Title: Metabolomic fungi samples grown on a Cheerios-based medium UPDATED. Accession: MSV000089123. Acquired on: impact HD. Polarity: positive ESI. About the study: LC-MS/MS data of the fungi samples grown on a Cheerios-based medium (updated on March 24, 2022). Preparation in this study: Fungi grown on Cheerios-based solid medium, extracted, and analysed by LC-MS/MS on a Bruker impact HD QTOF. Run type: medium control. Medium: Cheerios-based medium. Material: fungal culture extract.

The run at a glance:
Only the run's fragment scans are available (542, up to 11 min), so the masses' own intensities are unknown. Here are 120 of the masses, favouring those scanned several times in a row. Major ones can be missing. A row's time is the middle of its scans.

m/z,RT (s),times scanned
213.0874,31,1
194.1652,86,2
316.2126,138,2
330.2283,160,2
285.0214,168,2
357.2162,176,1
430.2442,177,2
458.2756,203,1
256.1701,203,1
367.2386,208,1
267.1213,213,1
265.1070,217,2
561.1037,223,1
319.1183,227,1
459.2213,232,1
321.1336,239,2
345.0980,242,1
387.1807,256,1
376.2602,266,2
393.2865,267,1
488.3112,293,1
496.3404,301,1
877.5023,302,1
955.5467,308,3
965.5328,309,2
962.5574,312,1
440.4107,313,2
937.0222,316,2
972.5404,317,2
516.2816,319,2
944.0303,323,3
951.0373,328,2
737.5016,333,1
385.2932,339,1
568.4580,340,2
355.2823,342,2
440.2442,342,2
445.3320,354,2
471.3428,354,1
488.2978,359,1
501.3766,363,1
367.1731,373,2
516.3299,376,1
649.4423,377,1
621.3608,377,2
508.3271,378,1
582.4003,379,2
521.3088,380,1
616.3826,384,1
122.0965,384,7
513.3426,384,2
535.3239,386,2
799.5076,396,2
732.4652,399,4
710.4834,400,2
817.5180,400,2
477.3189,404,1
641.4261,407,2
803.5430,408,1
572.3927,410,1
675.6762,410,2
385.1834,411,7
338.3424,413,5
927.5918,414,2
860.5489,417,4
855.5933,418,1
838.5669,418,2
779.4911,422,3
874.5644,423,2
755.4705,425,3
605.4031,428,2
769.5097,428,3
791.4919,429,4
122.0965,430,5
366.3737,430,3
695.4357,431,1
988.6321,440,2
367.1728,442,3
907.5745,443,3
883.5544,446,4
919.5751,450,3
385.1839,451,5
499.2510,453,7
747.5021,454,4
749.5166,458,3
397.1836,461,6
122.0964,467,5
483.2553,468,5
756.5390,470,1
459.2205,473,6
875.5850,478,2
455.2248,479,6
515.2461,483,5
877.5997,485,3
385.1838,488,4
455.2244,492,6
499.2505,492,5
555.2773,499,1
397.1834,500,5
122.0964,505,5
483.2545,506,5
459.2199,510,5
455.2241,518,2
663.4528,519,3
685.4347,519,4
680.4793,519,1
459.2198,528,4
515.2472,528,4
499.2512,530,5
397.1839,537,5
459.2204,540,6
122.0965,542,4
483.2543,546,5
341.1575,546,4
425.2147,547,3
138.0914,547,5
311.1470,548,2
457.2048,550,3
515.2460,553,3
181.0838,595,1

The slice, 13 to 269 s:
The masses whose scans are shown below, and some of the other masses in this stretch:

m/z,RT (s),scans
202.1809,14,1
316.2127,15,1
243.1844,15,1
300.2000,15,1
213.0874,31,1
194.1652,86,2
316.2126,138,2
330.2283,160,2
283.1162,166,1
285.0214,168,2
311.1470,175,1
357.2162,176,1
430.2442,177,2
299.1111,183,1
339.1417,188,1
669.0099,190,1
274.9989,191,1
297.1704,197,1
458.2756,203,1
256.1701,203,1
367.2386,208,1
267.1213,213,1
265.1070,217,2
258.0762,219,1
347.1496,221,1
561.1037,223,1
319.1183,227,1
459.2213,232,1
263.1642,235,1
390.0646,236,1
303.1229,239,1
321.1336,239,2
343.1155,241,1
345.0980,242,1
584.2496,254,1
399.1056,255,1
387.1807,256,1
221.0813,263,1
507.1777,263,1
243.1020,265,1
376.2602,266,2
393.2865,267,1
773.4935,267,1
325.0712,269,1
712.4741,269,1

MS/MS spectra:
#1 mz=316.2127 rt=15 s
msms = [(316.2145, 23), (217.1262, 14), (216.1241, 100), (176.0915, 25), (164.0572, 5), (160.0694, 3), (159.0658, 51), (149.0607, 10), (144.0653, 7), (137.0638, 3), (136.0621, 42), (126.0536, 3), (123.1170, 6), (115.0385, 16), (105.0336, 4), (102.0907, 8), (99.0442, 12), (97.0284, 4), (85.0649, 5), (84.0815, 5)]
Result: Tentatively COC(=O)CCC(=O)OCCN1C(C)(C)CC(O)CC1(C)C or a related isomer (C16H29NO5, [M+H]+). Estimated probability 0.52.
Structure candidates for C16H29NO5 [M+H]+, most likely first:
COC(=O)CCC(=O)OCCN1C(C)(C)CC(O)CC1(C)C 0.37
C=C(CC(=O)OC)OOCCN1C(C)(C)CC(O)CC1(C)C 0.06
COC(=O)CCC(=O)OCCN1C(C)(C)CCC(O)C1(C)C 0.03
other 0.54
Fragment ions:
316.2145 C16H30NO5+ precursor
216.1241 C10H18NO4+
176.0915 C7H14NO4+
159.0658 C7H11O4+
149.0607 C9H9O2+
144.0653 C6H10NO3+
123.1170 C9H15+
115.0385 C5H7O3+
102.0907 C5H12NO+
99.0442 C5H7O2+
97.0284 C5H5O2+
85.0649 C5H9O+
84.0815 C5H10N+

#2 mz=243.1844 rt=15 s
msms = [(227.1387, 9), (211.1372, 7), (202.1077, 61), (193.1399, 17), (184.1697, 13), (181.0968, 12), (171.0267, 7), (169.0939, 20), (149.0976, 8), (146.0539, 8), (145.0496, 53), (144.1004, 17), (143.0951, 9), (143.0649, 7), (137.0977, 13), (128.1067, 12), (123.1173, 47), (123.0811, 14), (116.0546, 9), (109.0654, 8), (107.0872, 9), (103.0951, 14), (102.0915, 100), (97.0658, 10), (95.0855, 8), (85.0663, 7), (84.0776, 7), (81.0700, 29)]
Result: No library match. No formula scored well. Small ions: 123.1173 C9H15+, 95.0855 C7H11+, 81.0700 C6H9+.

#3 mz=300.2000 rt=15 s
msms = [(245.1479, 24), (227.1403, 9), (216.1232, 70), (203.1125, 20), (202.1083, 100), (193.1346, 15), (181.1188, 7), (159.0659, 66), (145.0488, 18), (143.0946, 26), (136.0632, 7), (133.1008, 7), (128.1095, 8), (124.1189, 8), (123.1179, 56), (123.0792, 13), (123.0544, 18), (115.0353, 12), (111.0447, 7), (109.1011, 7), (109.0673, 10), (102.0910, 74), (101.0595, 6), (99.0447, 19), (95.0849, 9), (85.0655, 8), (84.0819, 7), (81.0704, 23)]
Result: Likely magnesium adduct ion: MgC12H31NO4Na+. Estimated probability 0.56.

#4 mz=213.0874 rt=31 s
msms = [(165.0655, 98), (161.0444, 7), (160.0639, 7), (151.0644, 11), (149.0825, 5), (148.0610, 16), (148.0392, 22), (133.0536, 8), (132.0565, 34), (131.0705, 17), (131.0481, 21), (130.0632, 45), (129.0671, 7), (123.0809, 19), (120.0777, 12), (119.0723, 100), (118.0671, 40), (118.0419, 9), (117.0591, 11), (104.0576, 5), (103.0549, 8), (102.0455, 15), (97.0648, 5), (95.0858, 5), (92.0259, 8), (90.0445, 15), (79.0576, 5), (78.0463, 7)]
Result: Likely NC(CO)C(O)c1ccc([N+](=O)[O-])cc1 (C9H12N2O4, [M+H]+). Estimated probability 0.76. Likely class: Benzene and substituted derivatives.
Structure candidates for C9H12N2O4 [M+H]+, most likely first:
NC(CO)C(O)c1ccc([N+](=O)[O-])cc1 0.76
other 0.24
Fragment ions:
165.0655 C8H9N2O2+
148.0610 C5H10NO4+
148.0392 C8H6NO2+
131.0705 C6H11O3+
129.0671 C5H9N2O2+
119.0723 C8H9N+•
103.0549 C8H7+
102.0455 C8H6+•
97.0648 C6H9O+
95.0858 C7H11+

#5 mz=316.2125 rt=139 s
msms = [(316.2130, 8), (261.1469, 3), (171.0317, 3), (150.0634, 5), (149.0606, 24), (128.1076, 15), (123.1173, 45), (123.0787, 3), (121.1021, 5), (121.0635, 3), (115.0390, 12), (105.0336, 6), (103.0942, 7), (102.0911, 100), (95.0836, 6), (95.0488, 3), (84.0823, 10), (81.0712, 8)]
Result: Likely formula C16H29NO5 ([M+H]+, ion C16H30NO5+). Estimated probability 0.89. Likely class: Fatty Acyls.
Structure candidates for C16H29NO5 [M+H]+, most likely first:
COC(=O)CCC(=O)OCCN1C(C)(C)CC(O)CC1(C)C 0.21
COC(=O)CCC(=O)OC1CC(C)(C)N(CCO)C(C)(C)C1 (in silico) 0.06
other 0.73
Fragment ions:
316.2130 C16H30NO5+ precursor
149.0606 C9H9O2+
128.1076 C7H14NO+
123.1173 C9H15+
121.1021 C9H13+
115.0390 C5H7O3+
105.0336 C7H5O+
102.0911 C5H12NO+
81.0712 C6H9+

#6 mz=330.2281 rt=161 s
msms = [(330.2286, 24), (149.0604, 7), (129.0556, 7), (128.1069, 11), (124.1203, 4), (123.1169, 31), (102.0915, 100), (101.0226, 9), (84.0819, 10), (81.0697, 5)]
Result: Likely formula C17H31NO5 ([M+H]+, ion C17H32NO5+). Estimated probability 0.77.
Structure candidates for C17H31NO5 [M+H]+, most likely first:
CCOC(=O)CCC(=O)OC1CC(C)(C)N(CCO)C(C)(C)C1 (in silico) 0.19
other 0.81
Fragment ions:
330.2286 C17H32NO5+ precursor
149.0604 C9H9O2+
129.0556 C6H9O3+
128.1069 C7H14NO+
123.1169 C9H15+
102.0915 C5H12NO+
101.0226 C4H5O3+
84.0819 C5H10N+
81.0697 C6H9+

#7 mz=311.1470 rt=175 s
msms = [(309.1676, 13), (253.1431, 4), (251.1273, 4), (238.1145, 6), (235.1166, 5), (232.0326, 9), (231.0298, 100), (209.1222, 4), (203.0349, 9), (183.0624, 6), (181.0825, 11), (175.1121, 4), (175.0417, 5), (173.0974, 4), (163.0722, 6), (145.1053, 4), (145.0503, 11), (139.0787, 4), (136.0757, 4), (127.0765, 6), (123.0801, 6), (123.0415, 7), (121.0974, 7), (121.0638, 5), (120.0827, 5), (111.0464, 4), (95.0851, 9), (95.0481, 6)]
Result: Ion formula probably C14H24NaO6+. The call may need more than this one scan. Much of the strong signal is not assigned to this ion.

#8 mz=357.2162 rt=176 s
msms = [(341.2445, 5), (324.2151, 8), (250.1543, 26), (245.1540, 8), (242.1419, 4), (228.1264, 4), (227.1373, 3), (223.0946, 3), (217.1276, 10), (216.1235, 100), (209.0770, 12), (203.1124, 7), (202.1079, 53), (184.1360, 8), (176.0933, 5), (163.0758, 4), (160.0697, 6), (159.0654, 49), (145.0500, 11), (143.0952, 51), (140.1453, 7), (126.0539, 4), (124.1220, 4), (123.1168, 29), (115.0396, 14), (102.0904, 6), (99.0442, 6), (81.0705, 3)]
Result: Likely magnesium adduct ion: MgC17H34N2O2Cl+. Estimated probability 0.51.

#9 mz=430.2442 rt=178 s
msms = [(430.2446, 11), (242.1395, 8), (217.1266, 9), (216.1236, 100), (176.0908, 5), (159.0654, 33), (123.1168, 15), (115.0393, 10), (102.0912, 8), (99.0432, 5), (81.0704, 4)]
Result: Likely COC(=O)CCC(=O)OCCN1C(C)(C)CC(OC(=O)CCC(=O)OC)CC1(C)C (C21H35NO8, [M+H]+). Estimated probability 0.78. Likely class: Carboxylic acids and derivatives.
Structure candidates for C21H35NO8 [M+H]+, most likely first:
COC(=O)CCC(=O)OCCN1C(C)(C)CC(OC(=O)CCC(=O)OC)CC1(C)C 0.78
other 0.22
Fragment ions:
430.2446 C21H36NO8+ precursor
242.1395 C12H20NO4+
216.1236 C10H18NO4+
176.0908 C7H14NO4+
159.0654 C7H11O4+ (piece *CCOC(=O)CCC(=O)OC)
123.1168 C9H15+
115.0393 C5H7O3+ (piece *C(=O)CCC(=O)OC)
102.0912 C5H12NO+
99.0432 C5H7O2+

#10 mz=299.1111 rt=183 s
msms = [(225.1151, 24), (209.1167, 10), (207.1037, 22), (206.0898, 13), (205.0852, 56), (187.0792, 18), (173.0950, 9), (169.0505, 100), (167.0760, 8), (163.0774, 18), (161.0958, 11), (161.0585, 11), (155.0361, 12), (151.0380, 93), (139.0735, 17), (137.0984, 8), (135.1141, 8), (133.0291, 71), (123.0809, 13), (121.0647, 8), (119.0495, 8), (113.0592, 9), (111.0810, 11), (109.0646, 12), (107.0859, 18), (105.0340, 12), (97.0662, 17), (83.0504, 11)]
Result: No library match. No formula scored well. Small ions: 107.0859 C8H11+, 97.0662 C6H9O+, 83.0504 C5H7O+.

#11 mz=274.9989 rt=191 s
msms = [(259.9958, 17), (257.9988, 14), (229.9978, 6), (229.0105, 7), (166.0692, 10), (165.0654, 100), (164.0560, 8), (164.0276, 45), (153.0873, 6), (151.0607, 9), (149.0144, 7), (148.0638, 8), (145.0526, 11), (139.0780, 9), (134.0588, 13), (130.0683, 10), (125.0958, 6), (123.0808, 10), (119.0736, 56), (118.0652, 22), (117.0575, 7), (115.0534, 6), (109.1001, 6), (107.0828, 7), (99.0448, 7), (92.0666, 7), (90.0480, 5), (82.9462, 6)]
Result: Ion formula probably C10H9Cl2N2O3+. Estimated probability 0.53.
Fragment ions:
165.0654 C8H9N2O2+
164.0276 C9H7ClN+
149.0144 C9H6Cl+
145.0526 C9H7NO+•
119.0736 C8H9N+•
118.0652 C8H8N+
115.0534 C9H7+
99.0448 C5H7O2+
82.9462 CHCl2+

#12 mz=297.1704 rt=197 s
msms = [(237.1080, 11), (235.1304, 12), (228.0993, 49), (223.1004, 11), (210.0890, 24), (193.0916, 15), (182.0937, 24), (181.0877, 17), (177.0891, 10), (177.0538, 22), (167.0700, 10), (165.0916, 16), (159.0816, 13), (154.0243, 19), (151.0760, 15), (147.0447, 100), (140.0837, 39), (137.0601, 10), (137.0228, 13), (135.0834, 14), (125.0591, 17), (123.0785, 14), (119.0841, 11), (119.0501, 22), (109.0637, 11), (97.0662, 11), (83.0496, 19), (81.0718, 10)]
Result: Ion formula probably C16H25O5+. Estimated probability 0.57.
Fragment ions:
228.0993 C11H16O5+•
210.0890 C11H14O4+•
182.0937 C10H14O3+•
167.0700 C9H11O3+
165.0916 C10H13O2+
159.0816 C11H11O+
151.0760 C9H11O2+
147.0447 C9H7O2+
137.0228 C7H5O3+
125.0591 C7H9O2+
119.0501 C8H7O+
109.0637 C7H9O+
83.0496 C5H7O+

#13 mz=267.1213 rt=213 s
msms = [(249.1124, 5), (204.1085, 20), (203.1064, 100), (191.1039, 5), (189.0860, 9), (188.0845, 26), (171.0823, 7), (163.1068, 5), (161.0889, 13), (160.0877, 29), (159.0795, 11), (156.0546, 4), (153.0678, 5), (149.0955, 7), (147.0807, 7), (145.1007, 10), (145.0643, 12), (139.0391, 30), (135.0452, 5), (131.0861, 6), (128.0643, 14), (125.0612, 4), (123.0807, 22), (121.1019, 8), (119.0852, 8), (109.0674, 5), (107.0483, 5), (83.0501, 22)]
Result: Ion formula probably C14H19O5+. Estimated probability 0.55.
Fragment ions:
249.1124 C14H17O4+
203.1064 C13H15O2+
188.0845 C12H12O2+•
160.0877 C11H12O+•
159.0795 C11H11O+
149.0955 C10H13O+
147.0807 C10H11O+
145.1007 C11H13+
145.0643 C10H9O+
139.0391 C7H7O3+
135.0452 C8H7O2+
131.0861 C10H11+
121.1019 C9H13+
119.0852 C9H11+
107.0483 C7H7O+
83.0501 C5H7O+

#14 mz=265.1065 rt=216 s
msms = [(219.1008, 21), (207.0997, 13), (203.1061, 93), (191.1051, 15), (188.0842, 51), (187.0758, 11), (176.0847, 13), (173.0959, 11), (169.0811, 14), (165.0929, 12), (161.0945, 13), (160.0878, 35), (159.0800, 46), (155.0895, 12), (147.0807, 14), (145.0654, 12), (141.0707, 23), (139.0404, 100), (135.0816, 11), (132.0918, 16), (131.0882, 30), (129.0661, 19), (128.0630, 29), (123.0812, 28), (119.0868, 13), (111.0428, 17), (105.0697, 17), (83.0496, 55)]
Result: Likely formula C14H16O5 ([M+H]+, ion C14H17O5+). Estimated probability 0.94.
Structure candidates for C14H16O5 [M+H]+, most likely first:
Infectopyrone, COc1cc(C(C)=CC(C)=CC(=O)O)oc(=O)c1C 0.19
other 0.81
Fragment ions:
219.1008 C13H15O3+
203.1061 C13H15O2+
188.0842 C12H12O2+•
187.0758 C12H11O2+
176.0847 C11H12O2+•
173.0959 C12H13O+
160.0878 C11H12O+•
159.0800 C11H11O+
147.0807 C10H11O+
145.0654 C10H9O+
141.0707 C11H9+
135.0816 C9H11O+
128.0630 C10H8+•
119.0868 C9H11+
105.0697 C8H9+
83.0496 C5H7O+

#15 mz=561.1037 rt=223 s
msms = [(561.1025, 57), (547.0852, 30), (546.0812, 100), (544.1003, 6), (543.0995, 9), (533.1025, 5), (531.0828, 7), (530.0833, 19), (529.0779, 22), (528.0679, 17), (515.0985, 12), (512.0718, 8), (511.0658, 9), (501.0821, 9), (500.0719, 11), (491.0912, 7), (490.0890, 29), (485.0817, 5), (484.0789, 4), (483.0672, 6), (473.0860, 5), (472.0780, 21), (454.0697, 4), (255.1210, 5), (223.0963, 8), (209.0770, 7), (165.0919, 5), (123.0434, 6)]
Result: Likely formula C29H20O12 ([M+H]+, ion C29H21O12+). Estimated probability 0.72.
Fragment ions:
561.1025 C29H21O12+ precursor
546.0812 C28H18O12+•
530.0833 C28H18O11+•
529.0779 C28H17O11+
528.0679 C28H16O11+•
515.0985 C28H19O10+
511.0658 C28H15O10+
501.0821 C27H17O10+
500.0719 C27H16O10+•
490.0890 C26H18O10+•
473.0860 C26H17O9+
472.0780 C26H16O9+•

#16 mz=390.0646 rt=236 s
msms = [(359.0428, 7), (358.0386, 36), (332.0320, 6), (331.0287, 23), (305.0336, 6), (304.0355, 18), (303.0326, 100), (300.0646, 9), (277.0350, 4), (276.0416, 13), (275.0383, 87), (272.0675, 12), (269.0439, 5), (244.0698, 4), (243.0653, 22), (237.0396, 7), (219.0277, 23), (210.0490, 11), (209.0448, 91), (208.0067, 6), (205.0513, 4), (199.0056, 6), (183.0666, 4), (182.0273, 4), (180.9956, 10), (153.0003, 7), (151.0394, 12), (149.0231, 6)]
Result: Likely formula C18H15NO7S ([M+H]+, ion C18H16NO7S+). Estimated probability 0.78.
Fragment ions:
358.0386 C17H12NO6S+
331.0287 C16H11O6S+
303.0326 C15H11O5S+
275.0383 C14H11O4S+
272.0675 C15H12O5+•
269.0439 C15H9O5+
243.0653 C14H11O4+
237.0396 C11H9O6+
209.0448 C10H9O5+
208.0067 C9H6NO3S+
205.0513 C11H9O4+
199.0056 C8H7O4S+
180.9956 C8H5O3S+
153.0003 C7H5O2S+
151.0394 C8H7O3+
149.0231 C8H5O3+

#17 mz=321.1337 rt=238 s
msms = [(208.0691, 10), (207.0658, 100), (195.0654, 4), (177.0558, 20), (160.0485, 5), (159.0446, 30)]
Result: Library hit: mycophenolic acid; C17H20O6; [M+H]+; COc1c(C)c2c(c(O)c1CC=C(C)CCC(=O)O)C(=O)OC2. (Organoheterocyclic compounds > Isocoumarans).
Fragment ions:
207.0658 C11H11O4+ (piece *Cc1c(O)c2c(c(C)c1OC)COC2=O)
195.0654 C10H11O4+ (piece *c1c(O)c2c(c(C)c1OC)COC2=O)
177.0558 C10H9O3+
159.0446 C10H7O2+

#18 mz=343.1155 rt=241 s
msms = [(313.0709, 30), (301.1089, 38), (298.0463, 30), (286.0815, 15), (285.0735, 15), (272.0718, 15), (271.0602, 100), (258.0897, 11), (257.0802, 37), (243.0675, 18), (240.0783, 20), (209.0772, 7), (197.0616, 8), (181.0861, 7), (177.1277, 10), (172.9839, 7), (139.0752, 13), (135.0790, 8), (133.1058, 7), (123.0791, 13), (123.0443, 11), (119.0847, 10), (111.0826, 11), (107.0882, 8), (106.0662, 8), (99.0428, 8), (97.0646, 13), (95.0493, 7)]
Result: Elutes with scan 17, and the two masses fit one molecule, C17H20O6, as [M+H]+ there and [M+Na]+ here. The ion is then C17H20NaO6+.
Fragment ions:
313.0709 C15H14NaO6+
301.1089 C17H17O5+
286.0815 C14H15NaO5+•
285.0735 C14H14NaO5+
258.0897 C15H14O4+•
240.0783 C15H12O3+•
177.1277 C12H17O+
139.0752 C8H11O2+
135.0790 C7H12NaO+
119.0847 C9H11+
99.0428 C3H8NaO2+
97.0646 C6H9O+
95.0493 C6H7O+

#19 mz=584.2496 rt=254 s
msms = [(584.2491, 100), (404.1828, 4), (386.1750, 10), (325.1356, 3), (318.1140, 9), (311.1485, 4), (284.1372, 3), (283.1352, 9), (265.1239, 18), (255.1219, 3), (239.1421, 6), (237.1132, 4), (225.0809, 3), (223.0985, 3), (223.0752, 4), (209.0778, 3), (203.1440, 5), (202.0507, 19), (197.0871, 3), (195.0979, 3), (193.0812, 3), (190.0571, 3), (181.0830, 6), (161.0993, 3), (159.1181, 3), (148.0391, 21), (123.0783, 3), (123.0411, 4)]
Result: Likely Pyripyropene A, CC(=O)OCC1(C)C(OC(C)=O)CCC2(C)C1CC(OC(C)=O)C1(C)Oc3cc(-c4cccnc4)oc(=O)c3C(O)C21 (C31H37NO10, [M+H]+). Estimated probability 0.80. Likely class: Steroids and steroid derivatives.
Structure candidates for C31H37NO10 [M+H]+, most likely first:
Pyripyropene A, CC(=O)OCC1(C)C(OC(C)=O)CCC2(C)C1CC(OC(C)=O)C1(C)Oc3cc(-c4cccnc4)oc(=O)c3C(O)C21 0.80
CC(=O)OCC1(C)C(OC(C)=O)CCC2(C)C1CC(OC(C)=O)C1(C)Oc3cc(-c4ccncc4)oc(=O)c3C(O)C21 0.06
CC(=O)OCC1(C)C(OC(C)=O)CCC2(C)C1CC(OC(C)=O)C1(C)Oc3cc(-c4ccccn4)oc(=O)c3C(O)C21 0.03
other 0.11
Fragment ions:
584.2491 C31H38NO10+ precursor
404.1828 C22H28O7+•
386.1750 C25H24NO3+
318.1140 C20H16NO3+
311.1485 C16H23O6+
265.1239 C18H17O2+
255.1219 C13H19O5+
239.1421 C17H19O+
223.0985 C15H13NO+•
223.0752 C15H11O2+
203.1440 C14H19O+
202.0507 C11H8NO3+
159.1181 C12H15+
148.0391 C8H6NO2+

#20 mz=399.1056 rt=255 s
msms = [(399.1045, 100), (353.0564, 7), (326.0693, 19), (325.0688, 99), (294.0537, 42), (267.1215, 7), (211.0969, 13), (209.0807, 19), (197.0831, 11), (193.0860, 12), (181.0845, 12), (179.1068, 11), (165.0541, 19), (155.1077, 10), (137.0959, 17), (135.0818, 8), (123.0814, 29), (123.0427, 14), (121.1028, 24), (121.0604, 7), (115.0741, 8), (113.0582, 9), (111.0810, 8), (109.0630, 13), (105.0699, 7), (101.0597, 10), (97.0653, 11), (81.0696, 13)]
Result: Ion formula probably C19H20NaO8+. Estimated probability 0.80.
Structure candidates for C19H20O8 [M+Na]+, most likely first:
COC(=O)CC(c1cc(OC)c2c(c1)OCCO2)c1oc(C)cc(=O)c1O 0.07
COCc1cc(=O)c(O)c(C(CC(=O)OC)c2ccc3c(c2)OCCO3)o1 0.05
other 0.88
Fragment ions:
399.1045 C19H20NaO8+ precursor
294.0537 C17H10O5+•
211.0969 C11H15O4+
193.0860 C11H13O3+
179.1068 C11H15O2+
165.0541 C9H9O3+
155.1077 C9H15O2+
137.0959 C9H13O+
135.0818 C9H11O+
113.0582 C4H10NaO2+
111.0810 C7H11O+
109.0630 C5H10NaO+
105.0699 C8H9+
101.0597 C5H9O2+
97.0653 C6H9O+
81.0696 C6H9+

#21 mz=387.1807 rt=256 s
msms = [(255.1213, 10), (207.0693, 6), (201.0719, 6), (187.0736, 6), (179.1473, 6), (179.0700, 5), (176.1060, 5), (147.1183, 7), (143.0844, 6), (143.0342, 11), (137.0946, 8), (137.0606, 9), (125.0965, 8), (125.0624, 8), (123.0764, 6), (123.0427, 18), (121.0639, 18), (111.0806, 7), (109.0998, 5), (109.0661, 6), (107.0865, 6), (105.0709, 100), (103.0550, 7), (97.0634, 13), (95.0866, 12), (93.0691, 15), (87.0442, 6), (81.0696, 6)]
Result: Tentatively Cc1ccc(C2OC3COC(c4ccc(C)cc4)OC3C(C(O)CO)O2)cc1 (C22H26O6, [M+H]+). Estimated probability 0.61.
Structure candidates for C22H26O6 [M+H]+, most likely first:
Cc1ccc(C2OC3COC(c4ccc(C)cc4)OC3C(C(O)CO)O2)cc1 0.61
other 0.39
Fragment ions:
255.1213 C13H19O5+
179.0700 C10H11O3+
143.0342 C6H7O4+
125.0965 C8H13O+
121.0639 C8H9O+
111.0806 C7H11O+
109.0661 C7H9O+
107.0865 C8H11+
105.0709 C8H9+
103.0550 C8H7+
95.0866 C7H11+
93.0691 C7H9+
87.0442 C4H7O2+
81.0696 C6H9+

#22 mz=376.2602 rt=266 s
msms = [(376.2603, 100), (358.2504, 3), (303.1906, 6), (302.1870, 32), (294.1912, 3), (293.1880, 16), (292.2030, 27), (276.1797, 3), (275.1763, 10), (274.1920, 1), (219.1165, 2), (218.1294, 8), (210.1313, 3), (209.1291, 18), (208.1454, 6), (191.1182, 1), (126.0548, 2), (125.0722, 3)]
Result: Likely CC(C)(C)C(=O)Nc1cc(NC(=O)C(C)(C)C)cc(NC(=O)C(C)(C)C)c1 (C21H33N3O3, [M+H]+). Estimated probability 0.71. Likely class: Benzene and substituted derivatives.
Structure candidates for C21H33N3O3 [M+H]+, most likely first:
CC(C)(C)C(=O)Nc1cc(NC(=O)C(C)(C)C)cc(NC(=O)C(C)(C)C)c1 0.71
other 0.29
Fragment ions:
376.2603 C21H34N3O3+ precursor
358.2504 C21H32N3O2+
302.1870 C17H24N3O2+
293.1880 C16H25N2O3+
292.2030 C16H26N3O2+ (piece *Nc1cc(NC(=O)C(C)(C)C)cc(NC(=O)C(C)(C)C)c1)
275.1763 C16H23N2O2+ (piece *c1cc(NC(=O)C(C)(C)C)cc(NC(=O)C(C)(C)C)c1)
274.1920 C16H24N3O+
218.1294 C12H16N3O+
209.1291 C11H17N2O2+
208.1454 C11H18N3O+
126.0548 C6H8NO2+
125.0722 C6H9N2O+

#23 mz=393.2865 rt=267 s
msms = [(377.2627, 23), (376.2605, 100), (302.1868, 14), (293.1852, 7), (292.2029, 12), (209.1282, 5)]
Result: Elutes with scan 22, and the two masses fit one molecule, C21H33N3O3, as [M+H]+ there and [M+NH4]+ here. Tentatively CC(C)(C)C(=O)Nc1cc(NC(=O)C(C)(C)C)cc(NC(=O)C(C)(C)C)c1 (C21H33N3O3, [M+NH4]+). Estimated probability 0.67. Likely class: Benzene and substituted derivatives.
Structure candidates for C21H33N3O3 [M+NH4]+, most likely first:
CC(C)(C)C(=O)Nc1cc(NC(=O)C(C)(C)C)cc(NC(=O)C(C)(C)C)c1 0.67
N-[3,5-bis(2-methylbutanoylamino)phenyl]-2-methylbutanamide, CCC(C)C(=O)Nc1cc(NC(=O)C(C)CC)cc(NC(=O)C(C)CC)c1 0.05
other 0.28
Fragment ions:
376.2605 C21H34N3O3+
302.1868 C19H26O3+•
293.1852 C16H25N2O3+
292.2029 C16H26N3O2+
209.1282 C11H17N2O2+

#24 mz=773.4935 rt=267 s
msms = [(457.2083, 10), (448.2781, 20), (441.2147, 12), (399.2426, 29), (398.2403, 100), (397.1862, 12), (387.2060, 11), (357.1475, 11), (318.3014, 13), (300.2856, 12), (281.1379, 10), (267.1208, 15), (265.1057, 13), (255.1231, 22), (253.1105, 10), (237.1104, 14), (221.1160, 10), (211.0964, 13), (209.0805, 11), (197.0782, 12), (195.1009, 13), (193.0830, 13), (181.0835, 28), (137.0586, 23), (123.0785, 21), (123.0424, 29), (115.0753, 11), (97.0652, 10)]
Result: Comes out with scan 22, and the two masses fit one molecule, C21H33N3O3, as [M+H]+ there and [2M+Na]+ here. Tentatively CC(C)(C)C(=O)Nc1cc(NC(=O)C(C)(C)C)cc(NC(=O)C(C)(C)C)c1 (C21H33N3O3, [2M+Na]+). Estimated probability 0.60. Likely class: Benzene and substituted derivatives. This ion alone may not settle the call.
Fragment ions:
318.3014 C18H40NO3+
115.0753 C6H11O2+
97.0652 C6H9O+

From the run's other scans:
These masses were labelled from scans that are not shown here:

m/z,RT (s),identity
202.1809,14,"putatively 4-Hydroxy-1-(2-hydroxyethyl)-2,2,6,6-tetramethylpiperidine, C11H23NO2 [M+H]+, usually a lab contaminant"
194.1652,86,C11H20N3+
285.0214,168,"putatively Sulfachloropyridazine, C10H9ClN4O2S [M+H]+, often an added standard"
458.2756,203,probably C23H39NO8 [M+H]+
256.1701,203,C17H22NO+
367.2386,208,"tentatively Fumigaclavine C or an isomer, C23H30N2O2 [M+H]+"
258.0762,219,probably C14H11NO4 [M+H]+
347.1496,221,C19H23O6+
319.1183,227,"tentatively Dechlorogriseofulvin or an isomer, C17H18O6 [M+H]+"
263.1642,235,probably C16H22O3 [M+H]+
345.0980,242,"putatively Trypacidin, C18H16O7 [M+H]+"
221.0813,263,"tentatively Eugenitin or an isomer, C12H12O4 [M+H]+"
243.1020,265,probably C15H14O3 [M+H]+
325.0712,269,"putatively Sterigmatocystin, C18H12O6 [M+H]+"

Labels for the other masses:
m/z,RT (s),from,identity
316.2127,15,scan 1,"tentatively COC(=O)CCC(=O)OCCN1C(C)(C)CC(O)CC1(C)C or an isomer, C16H29NO5 [M+H]+, usually a lab contaminant"
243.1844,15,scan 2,unlabelled
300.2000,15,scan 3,probably a magnesium adduct ion
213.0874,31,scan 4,"likely NC(CO)C(O)c1ccc([N+](=O)[O-])cc1, C9H12N2O4 [M+H]+"
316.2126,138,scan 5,probably C16H29NO5 [M+H]+
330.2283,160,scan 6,probably C17H31NO5 [M+H]+
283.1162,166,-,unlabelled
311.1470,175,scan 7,tentatively C14H24NaO6+ (the spectrum may be mixed)
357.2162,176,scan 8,probably a magnesium adduct ion
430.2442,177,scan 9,"likely COC(=O)CCC(=O)OCCN1C(C)(C)CC(OC(=O)CCC(=O)OC)CC1(C)C, C21H35NO8 [M+H]+, usually a lab contaminant"
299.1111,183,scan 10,unlabelled
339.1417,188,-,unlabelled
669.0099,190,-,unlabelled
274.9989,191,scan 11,tentatively C10H9Cl2N2O3+
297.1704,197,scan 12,tentatively C16H25O5+
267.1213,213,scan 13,tentatively C14H19O5+
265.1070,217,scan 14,probably C14H16O5 [M+H]+
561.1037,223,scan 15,probably C29H20O12 [M+H]+
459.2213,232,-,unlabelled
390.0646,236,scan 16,probably C18H15NO7S [M+H]+
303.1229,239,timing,probably [M+H-H2O]+ of the molecule that gives 321.1336 (putatively mycophenolic acid)
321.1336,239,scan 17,"putatively mycophenolic acid, C17H20O6 [M+H]+"
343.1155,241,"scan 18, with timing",probably [M+Na]+ of the molecule that gives 321.1336 (putatively mycophenolic acid)
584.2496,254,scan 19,"likely Pyripyropene A, C31H37NO10 [M+H]+"
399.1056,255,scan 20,tentatively C19H20NaO8+
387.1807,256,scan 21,"tentatively Cc1ccc(C2OC3COC(c4ccc(C)cc4)OC3C(C(O)CO)O2)cc1, C22H26O6 [M+H]+"
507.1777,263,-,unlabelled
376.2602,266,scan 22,"likely CC(C)(C)C(=O)Nc1cc(NC(=O)C(C)(C)C)cc(NC(=O)C(C)(C)C)c1, C21H33N3O3 [M+H]+, usually a lab contaminant"
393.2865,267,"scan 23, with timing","probably [M+NH4]+ of the molecule that gives 376.2602 (C21H33N3O3), usually a lab contaminant"
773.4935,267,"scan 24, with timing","probably [2M+Na]+ of the molecule that gives 376.2602 (C21H33N3O3), usually a lab contaminant"
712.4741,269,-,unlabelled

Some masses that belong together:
- At 239 s, 3 masses probably come from one molecule, putatively mycophenolic acid (C17H20O6): 321.1336 [M+H]+, 343.1155 [M+Na]+ and 303.1229 [M+H-H2O]+.
- At 266 s, 3 masses probably come from one molecule, likely CC(C)(C)C(=O)Nc1cc(NC(=O)C(C)(C)C)cc(NC(=O)C(C)(C)C)c1 (C21H33N3O3), usually a lab contaminant: 376.2602 [M+H]+, 393.2865 [M+NH4]+ and 773.4935 [2M+Na]+.